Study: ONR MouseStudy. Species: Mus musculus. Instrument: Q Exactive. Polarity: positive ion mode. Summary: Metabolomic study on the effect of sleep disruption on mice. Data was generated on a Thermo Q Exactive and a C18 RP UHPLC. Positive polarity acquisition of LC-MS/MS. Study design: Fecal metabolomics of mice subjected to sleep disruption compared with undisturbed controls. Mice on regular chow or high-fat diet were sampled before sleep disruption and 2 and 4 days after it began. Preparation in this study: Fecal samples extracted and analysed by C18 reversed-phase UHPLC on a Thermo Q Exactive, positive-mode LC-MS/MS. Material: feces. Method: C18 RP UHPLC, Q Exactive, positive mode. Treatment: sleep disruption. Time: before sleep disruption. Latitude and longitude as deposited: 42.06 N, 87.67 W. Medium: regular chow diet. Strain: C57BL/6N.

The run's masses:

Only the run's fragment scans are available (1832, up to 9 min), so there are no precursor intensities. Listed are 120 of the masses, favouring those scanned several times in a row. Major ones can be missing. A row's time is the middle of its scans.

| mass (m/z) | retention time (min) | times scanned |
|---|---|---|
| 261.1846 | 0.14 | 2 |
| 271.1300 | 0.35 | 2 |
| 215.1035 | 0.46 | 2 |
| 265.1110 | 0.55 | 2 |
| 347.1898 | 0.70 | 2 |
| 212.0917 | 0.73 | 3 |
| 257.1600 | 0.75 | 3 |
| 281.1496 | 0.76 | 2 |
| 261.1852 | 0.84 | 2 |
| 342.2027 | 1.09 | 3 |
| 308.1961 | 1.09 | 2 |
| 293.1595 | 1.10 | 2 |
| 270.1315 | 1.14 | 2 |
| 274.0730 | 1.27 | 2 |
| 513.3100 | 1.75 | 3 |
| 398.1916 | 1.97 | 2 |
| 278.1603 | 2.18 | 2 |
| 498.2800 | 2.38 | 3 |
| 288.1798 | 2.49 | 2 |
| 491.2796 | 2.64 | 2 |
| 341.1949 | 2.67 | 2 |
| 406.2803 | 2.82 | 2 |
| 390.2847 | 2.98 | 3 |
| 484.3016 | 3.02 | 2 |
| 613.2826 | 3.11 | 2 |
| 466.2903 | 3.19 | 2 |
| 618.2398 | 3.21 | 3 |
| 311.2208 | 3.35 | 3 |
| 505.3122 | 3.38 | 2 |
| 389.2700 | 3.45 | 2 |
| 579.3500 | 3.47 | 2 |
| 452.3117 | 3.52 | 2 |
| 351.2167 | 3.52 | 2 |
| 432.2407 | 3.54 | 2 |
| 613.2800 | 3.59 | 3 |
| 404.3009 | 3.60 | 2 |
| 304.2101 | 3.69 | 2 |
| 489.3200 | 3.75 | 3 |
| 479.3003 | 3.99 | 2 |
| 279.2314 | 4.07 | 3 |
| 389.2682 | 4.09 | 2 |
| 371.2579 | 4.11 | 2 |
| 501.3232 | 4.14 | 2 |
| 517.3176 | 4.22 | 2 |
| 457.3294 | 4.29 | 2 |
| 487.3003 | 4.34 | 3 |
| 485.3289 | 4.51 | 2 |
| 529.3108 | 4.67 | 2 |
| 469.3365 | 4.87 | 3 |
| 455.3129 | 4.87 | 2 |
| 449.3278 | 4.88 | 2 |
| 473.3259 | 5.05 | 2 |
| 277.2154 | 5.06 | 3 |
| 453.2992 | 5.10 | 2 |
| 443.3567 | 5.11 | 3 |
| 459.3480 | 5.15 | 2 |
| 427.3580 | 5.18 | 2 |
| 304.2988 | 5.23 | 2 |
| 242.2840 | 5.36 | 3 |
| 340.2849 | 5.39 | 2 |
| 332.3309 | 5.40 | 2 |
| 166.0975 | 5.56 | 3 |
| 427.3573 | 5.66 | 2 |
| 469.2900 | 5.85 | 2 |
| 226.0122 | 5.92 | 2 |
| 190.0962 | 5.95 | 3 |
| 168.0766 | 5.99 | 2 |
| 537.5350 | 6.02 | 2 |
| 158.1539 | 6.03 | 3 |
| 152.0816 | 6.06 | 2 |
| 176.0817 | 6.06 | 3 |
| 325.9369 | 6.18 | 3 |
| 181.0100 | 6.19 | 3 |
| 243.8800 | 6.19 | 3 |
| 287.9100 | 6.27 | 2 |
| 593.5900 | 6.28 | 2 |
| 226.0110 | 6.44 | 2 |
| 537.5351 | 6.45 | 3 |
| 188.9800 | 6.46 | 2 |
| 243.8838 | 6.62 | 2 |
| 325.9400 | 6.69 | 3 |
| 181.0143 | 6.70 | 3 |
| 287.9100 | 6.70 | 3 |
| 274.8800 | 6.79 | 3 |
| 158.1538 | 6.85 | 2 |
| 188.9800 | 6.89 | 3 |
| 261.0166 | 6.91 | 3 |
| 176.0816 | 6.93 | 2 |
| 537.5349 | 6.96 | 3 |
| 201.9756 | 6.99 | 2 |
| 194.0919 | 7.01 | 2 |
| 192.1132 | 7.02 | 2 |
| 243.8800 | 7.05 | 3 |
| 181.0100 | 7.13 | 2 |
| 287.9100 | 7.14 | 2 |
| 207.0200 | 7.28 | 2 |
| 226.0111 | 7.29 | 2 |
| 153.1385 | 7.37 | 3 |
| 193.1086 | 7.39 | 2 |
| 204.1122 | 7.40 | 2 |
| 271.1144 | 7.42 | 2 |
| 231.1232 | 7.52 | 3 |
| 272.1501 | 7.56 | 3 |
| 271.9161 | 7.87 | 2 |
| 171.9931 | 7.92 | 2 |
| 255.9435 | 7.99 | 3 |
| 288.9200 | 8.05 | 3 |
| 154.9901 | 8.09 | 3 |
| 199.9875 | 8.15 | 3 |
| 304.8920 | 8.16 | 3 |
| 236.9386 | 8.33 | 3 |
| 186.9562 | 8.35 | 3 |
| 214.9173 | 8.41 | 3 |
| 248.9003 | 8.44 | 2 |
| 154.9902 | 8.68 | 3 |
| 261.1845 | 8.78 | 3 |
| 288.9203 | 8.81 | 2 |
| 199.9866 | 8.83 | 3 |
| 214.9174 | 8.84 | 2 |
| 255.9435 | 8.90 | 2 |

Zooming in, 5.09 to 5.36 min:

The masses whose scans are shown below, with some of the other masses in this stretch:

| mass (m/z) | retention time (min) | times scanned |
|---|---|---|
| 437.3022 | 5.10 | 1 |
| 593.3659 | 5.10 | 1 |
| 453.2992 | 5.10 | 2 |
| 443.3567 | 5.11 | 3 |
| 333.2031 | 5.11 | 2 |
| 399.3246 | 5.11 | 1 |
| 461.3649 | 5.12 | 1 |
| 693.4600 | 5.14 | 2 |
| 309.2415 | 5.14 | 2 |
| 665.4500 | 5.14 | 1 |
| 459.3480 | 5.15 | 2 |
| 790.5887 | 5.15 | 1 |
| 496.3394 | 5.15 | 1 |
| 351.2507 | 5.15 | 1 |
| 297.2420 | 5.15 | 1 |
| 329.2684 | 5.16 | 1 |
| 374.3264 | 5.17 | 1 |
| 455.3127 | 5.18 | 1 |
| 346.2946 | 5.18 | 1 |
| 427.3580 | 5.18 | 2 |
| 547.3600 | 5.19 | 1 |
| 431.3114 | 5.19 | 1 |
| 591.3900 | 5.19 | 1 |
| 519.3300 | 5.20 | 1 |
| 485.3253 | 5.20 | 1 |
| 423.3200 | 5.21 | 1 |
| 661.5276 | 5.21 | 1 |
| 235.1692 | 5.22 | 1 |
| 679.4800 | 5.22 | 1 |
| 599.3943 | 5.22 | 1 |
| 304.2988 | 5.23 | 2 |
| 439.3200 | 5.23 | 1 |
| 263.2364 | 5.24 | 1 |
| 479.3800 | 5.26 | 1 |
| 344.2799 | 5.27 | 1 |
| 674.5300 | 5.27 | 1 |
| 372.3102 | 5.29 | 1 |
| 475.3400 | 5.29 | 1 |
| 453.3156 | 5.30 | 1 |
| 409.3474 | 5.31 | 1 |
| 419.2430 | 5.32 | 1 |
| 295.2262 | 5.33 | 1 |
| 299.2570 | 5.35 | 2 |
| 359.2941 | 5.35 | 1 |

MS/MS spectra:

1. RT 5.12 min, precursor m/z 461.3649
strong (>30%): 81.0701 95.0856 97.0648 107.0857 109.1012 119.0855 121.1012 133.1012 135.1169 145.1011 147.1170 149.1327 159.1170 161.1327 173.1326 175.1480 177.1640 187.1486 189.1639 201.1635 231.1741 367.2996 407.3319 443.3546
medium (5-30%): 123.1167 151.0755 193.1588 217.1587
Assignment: Ion C29H49O4+, likely [M+H]+ of C29H48O4; structure open.
Peak formulas, by exact mass: 81.0701 C6H9+ | 95.0856 C7H11+ | 97.0648 C6H9O+ | 107.0857 C8H11+ | 109.1012 C8H13+ | 119.0855 C9H11+ | 123.1167 C9H15+ | 133.1012 C10H13+ | 135.1169 C10H15+ | 145.1011 C11H13+ | 147.1170 C11H15+ | 149.1327 C11H17+ | 151.0755 C9H11O2+ | 159.1170 C12H15+ | 161.1327 C12H17+ | 173.1326 C13H17+ | 175.1480 C13H19+ | 177.1640 C13H21+ | 187.1486 C14H19+ | 189.1639 C14H21+ | 193.1588 C13H21O+ | 201.1635 C15H21+ | 217.1587 C15H21O+ | 231.1741 C16H23O+ | 367.2996 C26H39O+ | 407.3319 C29H43O+ (loss of 3 H2O) | 443.3546 C29H47O3+ (loss of H2O)

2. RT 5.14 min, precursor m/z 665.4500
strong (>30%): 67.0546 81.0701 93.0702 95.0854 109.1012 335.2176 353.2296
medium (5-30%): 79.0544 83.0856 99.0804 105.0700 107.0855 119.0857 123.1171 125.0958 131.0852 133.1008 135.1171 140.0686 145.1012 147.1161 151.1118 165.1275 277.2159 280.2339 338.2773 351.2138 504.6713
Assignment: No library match. No confident formula. Small ions: 145.1012 C11H13+, 135.1171 C10H15+, 133.1008 C10H13+, 131.0852 C10H11+, 123.1171 C9H15+, 119.0857 C9H11+, 109.1012 C8H13+, 107.0855 C8H11+, 105.0700 C8H9+, 95.0854 C7H11+, 93.0702 C7H9+, 83.0856 C6H11+, 81.0701 C6H9+, 79.0544 C6H7+, 67.0546 C5H7+.

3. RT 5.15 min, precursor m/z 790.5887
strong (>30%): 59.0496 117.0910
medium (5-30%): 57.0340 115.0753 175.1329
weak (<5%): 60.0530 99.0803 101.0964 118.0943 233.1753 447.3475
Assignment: Likely CC(O)COC(C)COC(C)COC(C)COC(C)COC(C)COC(C)COC(C)COC(C)COC(C)COC(C)COC(C)COC(C)CO (C39H80O14, [M+NH4]+). Likely class: Organooxygen compounds.
Peak formulas, by exact mass: 57.0340 C3H5O+ | 59.0496 C3H7O+ | 115.0753 C6H11O2+ | 117.0910 C6H13O2+ | 175.1329 C9H19O3+ | 233.1753 C12H25O4+
Chance of each structure for C39H80O14 [M+NH4]+: 77% CC(O)COC(C)COC(C)COC(C)COC(C)COC(C)COC(C)COC(C)COC(C)COC(C)COC(C)COC(C)COC(C)CO | 23% not listed

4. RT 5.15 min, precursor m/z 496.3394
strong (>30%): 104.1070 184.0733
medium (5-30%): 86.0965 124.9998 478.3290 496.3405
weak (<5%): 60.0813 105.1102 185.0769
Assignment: [M+H]+ of LPC 16:0, C24H50NO7P (rule-based lipid annotation).
Peak formulas, by exact mass: 60.0813 C3H10N+ | 86.0965 C5H12N+ | 104.1070 C5H14NO+ | 124.9998 C2H6O4P+ | 184.0733 C5H15NO4P+ | 478.3290 C24H49NO6P+ (loss of H2O) | 496.3405 precursor

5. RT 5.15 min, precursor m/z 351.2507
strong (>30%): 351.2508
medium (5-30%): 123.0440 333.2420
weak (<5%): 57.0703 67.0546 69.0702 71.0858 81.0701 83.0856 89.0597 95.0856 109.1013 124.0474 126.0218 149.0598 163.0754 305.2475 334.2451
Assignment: Tentative composition C21H35O4+. A better scan would help confirm this.
Peak formulas, by exact mass: 57.0703 C4H9+ | 81.0701 C6H9+ | 95.0856 C7H11+ | 109.1013 C8H13+ | 123.0440 C7H7O2+ | 163.0754 C10H11O2+ | 305.2475 C20H33O2+ (loss of CH2O2) | 333.2420 C21H33O3+ (loss of H2O) | 351.2508 precursor

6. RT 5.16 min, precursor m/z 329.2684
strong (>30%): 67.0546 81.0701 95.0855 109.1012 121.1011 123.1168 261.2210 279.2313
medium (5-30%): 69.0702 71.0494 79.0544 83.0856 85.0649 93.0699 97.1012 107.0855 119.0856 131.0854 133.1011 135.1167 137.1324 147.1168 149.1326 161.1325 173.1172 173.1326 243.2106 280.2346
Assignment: Ion C19H37O4+, likely [M+H]+ of C19H36O4; structure open.
Peak formulas, by exact mass: 67.0546 C5H7+ | 69.0702 C5H9+ | 71.0494 C4H7O+ | 79.0544 C6H7+ | 81.0701 C6H9+ | 83.0856 C6H11+ | 85.0649 C5H9O+ | 93.0699 C7H9+ | 95.0855 C7H11+ | 97.1012 C7H13+ | 107.0855 C8H11+ | 109.1012 C8H13+ | 119.0856 C9H11+ | 123.1168 C9H15+ | 131.0854 C10H11+ | 133.1011 C10H13+ | 135.1167 C10H15+ | 137.1324 C10H17+ | 147.1168 C11H15+ | 149.1326 C11H17+ | 161.1325 C12H17+ | 173.1172 C9H17O3+ | 173.1326 C13H17+ | 243.2106 C18H27+ | 261.2210 C18H29O+ | 279.2313 C18H31O2+

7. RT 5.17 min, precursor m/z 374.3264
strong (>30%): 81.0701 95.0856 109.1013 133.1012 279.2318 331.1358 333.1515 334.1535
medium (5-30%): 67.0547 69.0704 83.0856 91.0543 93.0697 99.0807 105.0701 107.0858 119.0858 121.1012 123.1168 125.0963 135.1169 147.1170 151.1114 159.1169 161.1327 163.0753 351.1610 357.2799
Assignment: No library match. No confident formula. Small ions: 161.1327 C12H17+, 159.1169 C12H15+, 147.1170 C11H15+, 135.1169 C10H15+, 133.1012 C10H13+, 123.1168 C9H15+, 119.0858 C9H11+, 109.1013 C8H13+, 107.0858 C8H11+, 105.0701 C8H9+, 95.0856 C7H11+, 93.0697 C7H9+, 91.0543 C7H7+, 83.0856 C6H11+, 81.0701 C6H9+, 69.0704 C5H9+, 67.0547 C5H7+.

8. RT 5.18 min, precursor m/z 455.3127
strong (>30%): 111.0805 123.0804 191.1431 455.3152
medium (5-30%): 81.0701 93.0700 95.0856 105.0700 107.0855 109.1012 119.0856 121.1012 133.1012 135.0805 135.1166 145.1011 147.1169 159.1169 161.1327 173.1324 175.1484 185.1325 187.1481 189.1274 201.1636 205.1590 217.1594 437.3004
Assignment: Ion C29H43O4+, likely [M+H]+ of C29H42O4; structure open.
Peak formulas, by exact mass: 81.0701 C6H9+ | 93.0700 C7H9+ | 95.0856 C7H11+ | 105.0700 C8H9+ | 107.0855 C8H11+ | 109.1012 C8H13+ | 111.0805 C7H11O+ | 119.0856 C9H11+ | 123.0804 C8H11O+ | 133.1012 C10H13+ | 135.0805 C9H11O+ | 135.1166 C10H15+ | 145.1011 C11H13+ | 147.1169 C11H15+ | 159.1169 C12H15+ | 161.1327 C12H17+ | 173.1324 C13H17+ | 175.1484 C13H19+ | 185.1325 C14H17+ | 187.1481 C14H19+ | 189.1274 C13H17O+ | 191.1431 C13H19O+ | 201.1636 C15H21+ | 205.1590 C14H21O+ | 217.1594 C15H21O+ | 455.3152 precursor

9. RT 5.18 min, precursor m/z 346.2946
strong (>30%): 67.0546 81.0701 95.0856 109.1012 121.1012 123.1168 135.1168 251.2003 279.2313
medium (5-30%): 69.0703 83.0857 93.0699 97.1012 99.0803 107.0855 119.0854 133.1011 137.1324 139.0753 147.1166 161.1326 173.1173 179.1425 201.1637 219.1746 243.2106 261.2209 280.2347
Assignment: Elutes with scan 6, and together they fit one molecule, C19H36O4, as [M+H]+ there and [M+NH4]+ here. The ion is then C19H40NO4+.
Peak formulas, by exact mass: 67.0546 C5H7+ | 69.0703 C5H9+ | 81.0701 C6H9+ | 83.0857 C6H11+ | 93.0699 C7H9+ | 95.0856 C7H11+ | 97.1012 C7H13+ | 99.0803 C6H11O+ | 107.0855 C8H11+ | 109.1012 C8H13+ | 119.0854 C9H11+ | 123.1168 C9H15+ | 133.1011 C10H13+ | 135.1168 C10H15+ | 137.1324 C10H17+ | 139.0753 C8H11O2+ | 147.1166 C11H15+ | 161.1326 C12H17+ | 173.1173 C9H17O3+ | 179.1425 C12H19O+ | 243.2106 C18H27+ | 251.2003 C16H27O2+ | 261.2209 C18H29O+ | 279.2313 C18H31O2+

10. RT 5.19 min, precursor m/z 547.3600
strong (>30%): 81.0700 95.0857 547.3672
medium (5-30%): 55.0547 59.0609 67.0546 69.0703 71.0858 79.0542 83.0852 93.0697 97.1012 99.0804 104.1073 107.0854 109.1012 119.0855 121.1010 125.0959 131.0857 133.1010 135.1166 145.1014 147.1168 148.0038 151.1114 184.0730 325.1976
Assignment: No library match. Ranked ion formulas (unconfirmed): C27H51N2O9+, score 0.29. Small ions: 147.1168 C11H15+, 145.1014 C11H13+, 135.1166 C10H15+, 133.1010 C10H13+, 131.0857 C10H11+, 119.0855 C9H11+, 109.1012 C8H13+, 107.0854 C8H11+, 104.1073 C5H14NO+, 97.1012 C7H13+, 95.0857 C7H11+, 93.0697 C7H9+, 83.0852 C6H11+, 81.0700 C6H9+, 79.0542 C6H7+, 71.0858 C5H11+, 69.0703 C5H9+, 67.0546 C5H7+, 59.0609 C2H7N2+, 55.0547 C4H7+. Often a marker: 104.1073 (choline); isomers are possible.

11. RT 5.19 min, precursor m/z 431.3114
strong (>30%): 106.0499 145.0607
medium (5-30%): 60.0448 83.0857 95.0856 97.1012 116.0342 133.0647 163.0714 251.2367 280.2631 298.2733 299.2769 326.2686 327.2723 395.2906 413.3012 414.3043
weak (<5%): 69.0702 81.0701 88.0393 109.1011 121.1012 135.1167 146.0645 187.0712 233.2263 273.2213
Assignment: Ion C22H43N2O6+, likely [M+H]+ of C22H42N2O6; structure open. Likely class: Carboxylic acids and derivatives.
Peak formulas, by exact mass: 60.0448 C2H6NO+ | 69.0702 C5H9+ | 81.0701 C6H9+ | 83.0857 C6H11+ | 88.0393 C3H6NO2+ | 95.0856 C7H11+ | 97.1012 C7H13+ | 106.0499 C3H8NO3+ | 116.0342 C4H6NO3+ | 133.0647 C9H9O+ | 135.1167 C10H15+ | 145.0607 C5H9N2O3+ | 163.0714 C5H11N2O4+ | 187.0712 C7H11N2O4+ | 233.2263 C17H29+ | 251.2367 C17H31O+ | 280.2631 C18H34NO+ | 298.2733 C18H36NO2+ | 326.2686 C19H36NO3+ | 395.2906 C22H39N2O4+ (loss of 2 H2O) | 413.3012 C22H41N2O5+ (loss of H2O)

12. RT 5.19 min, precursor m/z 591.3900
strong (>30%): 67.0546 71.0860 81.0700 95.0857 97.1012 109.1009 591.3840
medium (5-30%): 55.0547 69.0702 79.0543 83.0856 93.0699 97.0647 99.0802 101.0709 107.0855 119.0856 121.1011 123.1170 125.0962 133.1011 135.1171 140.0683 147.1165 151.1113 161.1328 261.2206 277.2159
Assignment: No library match. Ranked ion formulas (unconfirmed): C34H55O8+, score 0.41. Small ions: 161.1328 C12H17+, 147.1165 C11H15+, 135.1171 C10H15+, 133.1011 C10H13+, 123.1170 C9H15+, 119.0856 C9H11+, 109.1009 C8H13+, 107.0855 C8H11+, 101.0709 C4H9N2O+, 97.1012 C7H13+, 95.0857 C7H11+, 93.0699 C7H9+, 83.0856 C6H11+, 81.0700 C6H9+, 79.0543 C6H7+, 71.0860 C5H11+, 69.0702 C5H9+, 67.0546 C5H7+, 55.0547 C4H7+.

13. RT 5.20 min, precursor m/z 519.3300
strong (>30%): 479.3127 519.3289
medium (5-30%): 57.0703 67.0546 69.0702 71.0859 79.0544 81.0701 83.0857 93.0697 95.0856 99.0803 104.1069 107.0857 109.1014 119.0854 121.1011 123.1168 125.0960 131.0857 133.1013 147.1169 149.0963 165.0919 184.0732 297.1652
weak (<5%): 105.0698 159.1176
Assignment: Tentative composition C30H47O7+. The call may need more than this one scan.
Peak formulas, by exact mass: 57.0703 C4H9+ | 67.0546 C5H7+ | 69.0702 C5H9+ | 71.0859 C5H11+ | 79.0544 C6H7+ | 81.0701 C6H9+ | 83.0857 C6H11+ | 93.0697 C7H9+ | 95.0856 C7H11+ | 99.0803 C6H11O+ | 105.0698 C8H9+ | 107.0857 C8H11+ | 109.1014 C8H13+ | 119.0854 C9H11+ | 123.1168 C9H15+ | 125.0960 C8H13O+ | 131.0857 C10H11+ | 133.1013 C10H13+ | 147.1169 C11H15+ | 149.0963 C10H13O+ | 159.1176 C12H15+ | 165.0919 C10H13O2+ | 519.3289 precursor

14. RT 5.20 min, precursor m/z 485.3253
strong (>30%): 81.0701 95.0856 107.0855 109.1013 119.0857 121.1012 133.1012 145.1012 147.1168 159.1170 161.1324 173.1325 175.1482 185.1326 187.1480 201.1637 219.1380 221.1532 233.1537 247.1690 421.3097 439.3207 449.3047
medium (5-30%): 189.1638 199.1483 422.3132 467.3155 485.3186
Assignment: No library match. No confident formula. Mass differences fit H2O to 467.3155, 2 H2O to 449.3047, CH2O2 to 439.3207, CH2O2 + H2O to 421.3097. Small ions: 173.1325 C13H17+, 161.1324 C12H17+, 159.1170 C12H15+, 147.1168 C11H15+, 145.1012 C11H13+, 133.1012 C10H13+, 119.0857 C9H11+, 109.1013 C8H13+, 107.0855 C8H11+, 95.0856 C7H11+, 81.0701 C6H9+.

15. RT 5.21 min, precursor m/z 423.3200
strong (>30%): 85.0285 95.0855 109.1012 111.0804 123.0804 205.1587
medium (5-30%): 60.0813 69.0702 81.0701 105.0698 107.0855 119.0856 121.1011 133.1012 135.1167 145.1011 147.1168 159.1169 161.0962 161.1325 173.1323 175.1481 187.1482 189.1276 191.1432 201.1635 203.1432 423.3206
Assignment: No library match. Ranked ion formulas (unconfirmed): C24H43N2O4+, score 0.41. Small ions: 173.1323 C13H17+, 161.1325 C12H17+, 159.1169 C12H15+, 147.1168 C11H15+, 145.1011 C11H13+, 135.1167 C10H15+, 133.1012 C10H13+, 119.0856 C9H11+, 109.1012 C8H13+, 107.0855 C8H11+, 105.0698 C8H9+, 95.0855 C7H11+, 85.0285 C4H5O2+, 81.0701 C6H9+, 69.0702 C5H9+, 60.0813 C3H10N+. Often a marker: 85.0285 (the acylcarnitine marker); isomers are possible.

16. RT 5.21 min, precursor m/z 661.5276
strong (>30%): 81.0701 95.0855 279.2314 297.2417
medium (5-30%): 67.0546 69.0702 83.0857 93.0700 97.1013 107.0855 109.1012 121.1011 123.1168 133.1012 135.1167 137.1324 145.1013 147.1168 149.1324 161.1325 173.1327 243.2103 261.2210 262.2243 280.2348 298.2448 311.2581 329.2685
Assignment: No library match. Ranked ion formulas (unconfirmed): C37H73O9+, score 0.23; C36H74N2O6P+, score 0.19. Small ions: 173.1327 C13H17+, 161.1325 C12H17+, 149.1324 C11H17+, 147.1168 C11H15+, 145.1013 C11H13+, 137.1324 C10H17+, 135.1167 C10H15+, 133.1012 C10H13+, 123.1168 C9H15+, 109.1012 C8H13+, 107.0855 C8H11+, 97.1013 C7H13+, 95.0855 C7H11+, 93.0700 C7H9+, 83.0857 C6H11+, 81.0701 C6H9+, 69.0702 C5H9+, 67.0546 C5H7+.

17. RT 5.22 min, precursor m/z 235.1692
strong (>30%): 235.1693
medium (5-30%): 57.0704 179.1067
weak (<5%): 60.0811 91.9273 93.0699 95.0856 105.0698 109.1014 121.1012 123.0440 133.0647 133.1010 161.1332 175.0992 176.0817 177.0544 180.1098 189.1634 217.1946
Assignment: Likely 3,5-Ditert-butyl-4-hydroxybenzaldehyde, CC(C)(C)c1cc(C=O)cc(C(C)(C)C)c1O (C15H22O2, [M+H]+).
Peak formulas, by exact mass: 57.0704 C4H9+ (*C(C)(C)C) | 93.0699 C7H9+ | 95.0856 C7H11+ | 105.0698 C8H9+ | 123.0440 C7H7O2+ | 133.0647 C9H9O+ | 179.1067 C11H15O2+ (*c1cc(C=O)cc(C(C)(C)C)c1O) | 235.1693 precursor
Chance of each structure for C15H22O2 [M+H]+: 85% 3,5-Ditert-butyl-4-hydroxybenzaldehyde, CC(C)(C)c1cc(C=O)cc(C(C)(C)C)c1O | 6% 3,5-Di-tert-butylsalicylaldehyde, CC(C)(C)c1cc(C=O)c(O)c(C(C)(C)C)c1 | 9% not listed

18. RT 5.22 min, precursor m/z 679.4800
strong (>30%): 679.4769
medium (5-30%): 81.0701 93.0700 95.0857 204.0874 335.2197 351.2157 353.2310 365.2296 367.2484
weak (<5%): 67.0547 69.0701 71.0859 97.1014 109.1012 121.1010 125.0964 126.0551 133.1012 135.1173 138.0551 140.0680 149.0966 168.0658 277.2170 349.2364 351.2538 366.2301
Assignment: Tentative composition C37H68NaO9+.
Peak formulas, by exact mass: 67.0547 C5H7+ | 69.0701 C5H9+ | 71.0859 C5H11+ | 81.0701 C6H9+ | 93.0700 C7H9+ | 95.0857 C7H11+ | 97.1014 C7H13+ | 109.1012 C8H13+ | 125.0964 C8H13O+ | 133.1012 C10H13+ | 135.1173 C10H15+ | 149.0966 C10H13O+ | 277.2170 C18H29O2+ | 351.2538 C21H35O4+ | 365.2296 C19H34NaO5+ | 367.2484 C21H35O5+ | 679.4769 precursor

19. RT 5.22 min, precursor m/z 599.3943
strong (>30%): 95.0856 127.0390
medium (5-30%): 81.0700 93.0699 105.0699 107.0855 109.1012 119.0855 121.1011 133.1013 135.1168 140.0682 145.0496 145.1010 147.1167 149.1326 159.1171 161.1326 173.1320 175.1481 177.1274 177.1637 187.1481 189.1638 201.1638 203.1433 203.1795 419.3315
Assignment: Ion C36H55O7+, likely [M+H]+ of C36H54O7; structure open.
Peak formulas, by exact mass: 81.0700 C6H9+ | 93.0699 C7H9+ | 95.0856 C7H11+ | 105.0699 C8H9+ | 107.0855 C8H11+ | 109.1012 C8H13+ | 119.0855 C9H11+ | 127.0390 C6H7O3+ | 133.1013 C10H13+ | 135.1168 C10H15+ | 145.0496 C6H9O4+ | 145.1010 C11H13+ | 147.1167 C11H15+ | 149.1326 C11H17+ | 159.1171 C12H15+ | 161.1326 C12H17+ | 173.1320 C13H17+ | 175.1481 C13H19+ | 177.1274 C12H17O+ | 177.1637 C13H21+ | 187.1481 C14H19+ | 189.1638 C14H21+ | 201.1638 C15H21+ | 203.1433 C14H19O+ | 203.1795 C15H23+ | 419.3315 C30H43O+

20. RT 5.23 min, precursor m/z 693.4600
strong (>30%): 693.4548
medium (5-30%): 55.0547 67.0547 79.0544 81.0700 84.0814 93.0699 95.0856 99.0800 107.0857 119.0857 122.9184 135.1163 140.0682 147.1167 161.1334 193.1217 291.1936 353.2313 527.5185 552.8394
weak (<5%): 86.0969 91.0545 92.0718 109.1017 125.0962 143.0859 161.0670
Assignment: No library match. No confident formula. Small ions: 161.1334 C12H17+, 147.1167 C11H15+, 143.0859 C11H11+, 135.1163 C10H15+, 119.0857 C9H11+, 109.1017 C8H13+, 107.0857 C8H11+, 95.0856 C7H11+, 93.0699 C7H9+, 91.0545 C7H7+, 86.0969 C5H12N+, 84.0814 C5H10N+, 81.0700 C6H9+, 79.0544 C6H7+, 67.0547 C5H7+, 55.0547 C4H7+. Often a marker: 91.0545 (benzyl or tropylium), 86.0969 (leucine or isoleucine immonium), 84.0814 (lysine or pipecolate immonium); isomers are possible.

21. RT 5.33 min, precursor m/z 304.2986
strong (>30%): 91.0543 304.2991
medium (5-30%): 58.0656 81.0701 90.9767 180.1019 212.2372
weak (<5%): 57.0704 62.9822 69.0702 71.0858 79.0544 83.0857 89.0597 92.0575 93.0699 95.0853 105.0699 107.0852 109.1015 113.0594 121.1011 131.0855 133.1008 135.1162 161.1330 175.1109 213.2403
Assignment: [M]+ of C21H38N; probably Benzododecinium, CCCCCCCCCCCC[N+](C)(C)Cc1ccccc1 or a near isomer. Likely class: Benzene and substituted derivatives.
Peak formulas, by exact mass: 58.0656 C3H8N+ | 81.0701 C6H9+ | 91.0543 C7H7+ | 93.0699 C7H9+ | 95.0853 C7H11+ | 105.0699 C8H9+ | 107.0852 C8H11+ | 109.1015 C8H13+ | 212.2372 C14H30N+ (loss of C7H8) | 304.2991 precursor

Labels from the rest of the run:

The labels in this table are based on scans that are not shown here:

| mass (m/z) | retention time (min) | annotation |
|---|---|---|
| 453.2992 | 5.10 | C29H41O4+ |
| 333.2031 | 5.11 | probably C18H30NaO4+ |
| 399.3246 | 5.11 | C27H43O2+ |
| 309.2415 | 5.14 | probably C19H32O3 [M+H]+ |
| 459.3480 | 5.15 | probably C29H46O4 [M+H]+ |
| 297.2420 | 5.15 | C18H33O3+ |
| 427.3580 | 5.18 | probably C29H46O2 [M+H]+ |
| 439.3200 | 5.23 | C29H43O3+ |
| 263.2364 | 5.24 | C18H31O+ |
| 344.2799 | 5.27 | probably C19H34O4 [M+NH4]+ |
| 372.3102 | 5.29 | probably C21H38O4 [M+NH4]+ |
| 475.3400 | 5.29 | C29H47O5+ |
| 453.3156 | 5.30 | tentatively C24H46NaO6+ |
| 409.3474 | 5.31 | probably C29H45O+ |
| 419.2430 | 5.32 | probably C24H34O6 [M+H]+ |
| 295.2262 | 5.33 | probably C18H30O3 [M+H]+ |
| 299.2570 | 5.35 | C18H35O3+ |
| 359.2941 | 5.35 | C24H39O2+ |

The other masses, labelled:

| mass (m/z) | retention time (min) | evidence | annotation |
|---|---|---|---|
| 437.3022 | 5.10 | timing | probably [M+H-H2O]+ of the molecule that gives 455.3127 (C29H42O4) |
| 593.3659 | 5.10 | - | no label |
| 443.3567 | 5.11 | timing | probably [M+H-H2O]+ of the molecule that gives 461.3649 (C29H48O4) |
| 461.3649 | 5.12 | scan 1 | probably C29H48O4 [M+H]+ |
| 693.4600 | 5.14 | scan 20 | no label |
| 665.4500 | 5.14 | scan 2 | no label |
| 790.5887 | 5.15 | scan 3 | likely CC(O)COC(C)COC(C)COC(C)COC(C)COC(C)COC(C)COC(C)COC(C)COC(C)COC(C)COC(C)COC(C)CO, C39H80O14 [M+NH4]+, usually a lab contaminant |
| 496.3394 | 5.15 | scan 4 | LPC 16:0, C24H50NO7P [M+H]+ |
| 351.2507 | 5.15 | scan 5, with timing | tentatively C21H35O4+, though it may just be [M+Na]+ of the molecule that gives 329.2684 (C19H36O4) |
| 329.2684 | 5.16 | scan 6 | probably C19H36O4 [M+H]+ |
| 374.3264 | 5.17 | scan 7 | no label |
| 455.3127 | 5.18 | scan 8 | probably C29H42O4 [M+H]+ |
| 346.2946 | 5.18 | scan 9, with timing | probably [M+NH4]+ of the molecule that gives 329.2684 (C19H36O4) |
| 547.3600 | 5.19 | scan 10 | no label |
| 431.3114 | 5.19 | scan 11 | probably C22H42N2O6 [M+H]+ |
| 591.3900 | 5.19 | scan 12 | no label |
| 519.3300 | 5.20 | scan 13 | tentatively C30H47O7+ |
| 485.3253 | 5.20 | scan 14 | no label |
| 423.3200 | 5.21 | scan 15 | no label |
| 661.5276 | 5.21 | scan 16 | no label |
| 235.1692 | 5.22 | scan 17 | likely 3,5-Ditert-butyl-4-hydroxybenzaldehyde, C15H22O2 [M+H]+, usually a lab contaminant |
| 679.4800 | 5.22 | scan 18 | tentatively C37H68NaO9+ |
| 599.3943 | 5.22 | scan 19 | probably C36H54O7 [M+H]+ |
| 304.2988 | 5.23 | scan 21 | likely Benzododecinium or an isomer, C21H38N [M]+, usually a lab contaminant |
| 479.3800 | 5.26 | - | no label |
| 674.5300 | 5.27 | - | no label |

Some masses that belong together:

- At 5.12 min, 2 masses probably come from one molecule, C29H48O4: 461.3649 [M+H]+ and 443.3567 [M+H-H2O]+.
- At 5.16 min, 2 masses probably come from one molecule, C19H36O4: 329.2684 [M+H]+ and 346.2946 [M+NH4]+.
- At 5.18 min, 2 masses probably come from one molecule, C29H42O4: 455.3127 [M+H]+ and 437.3022 [M+H-H2O]+.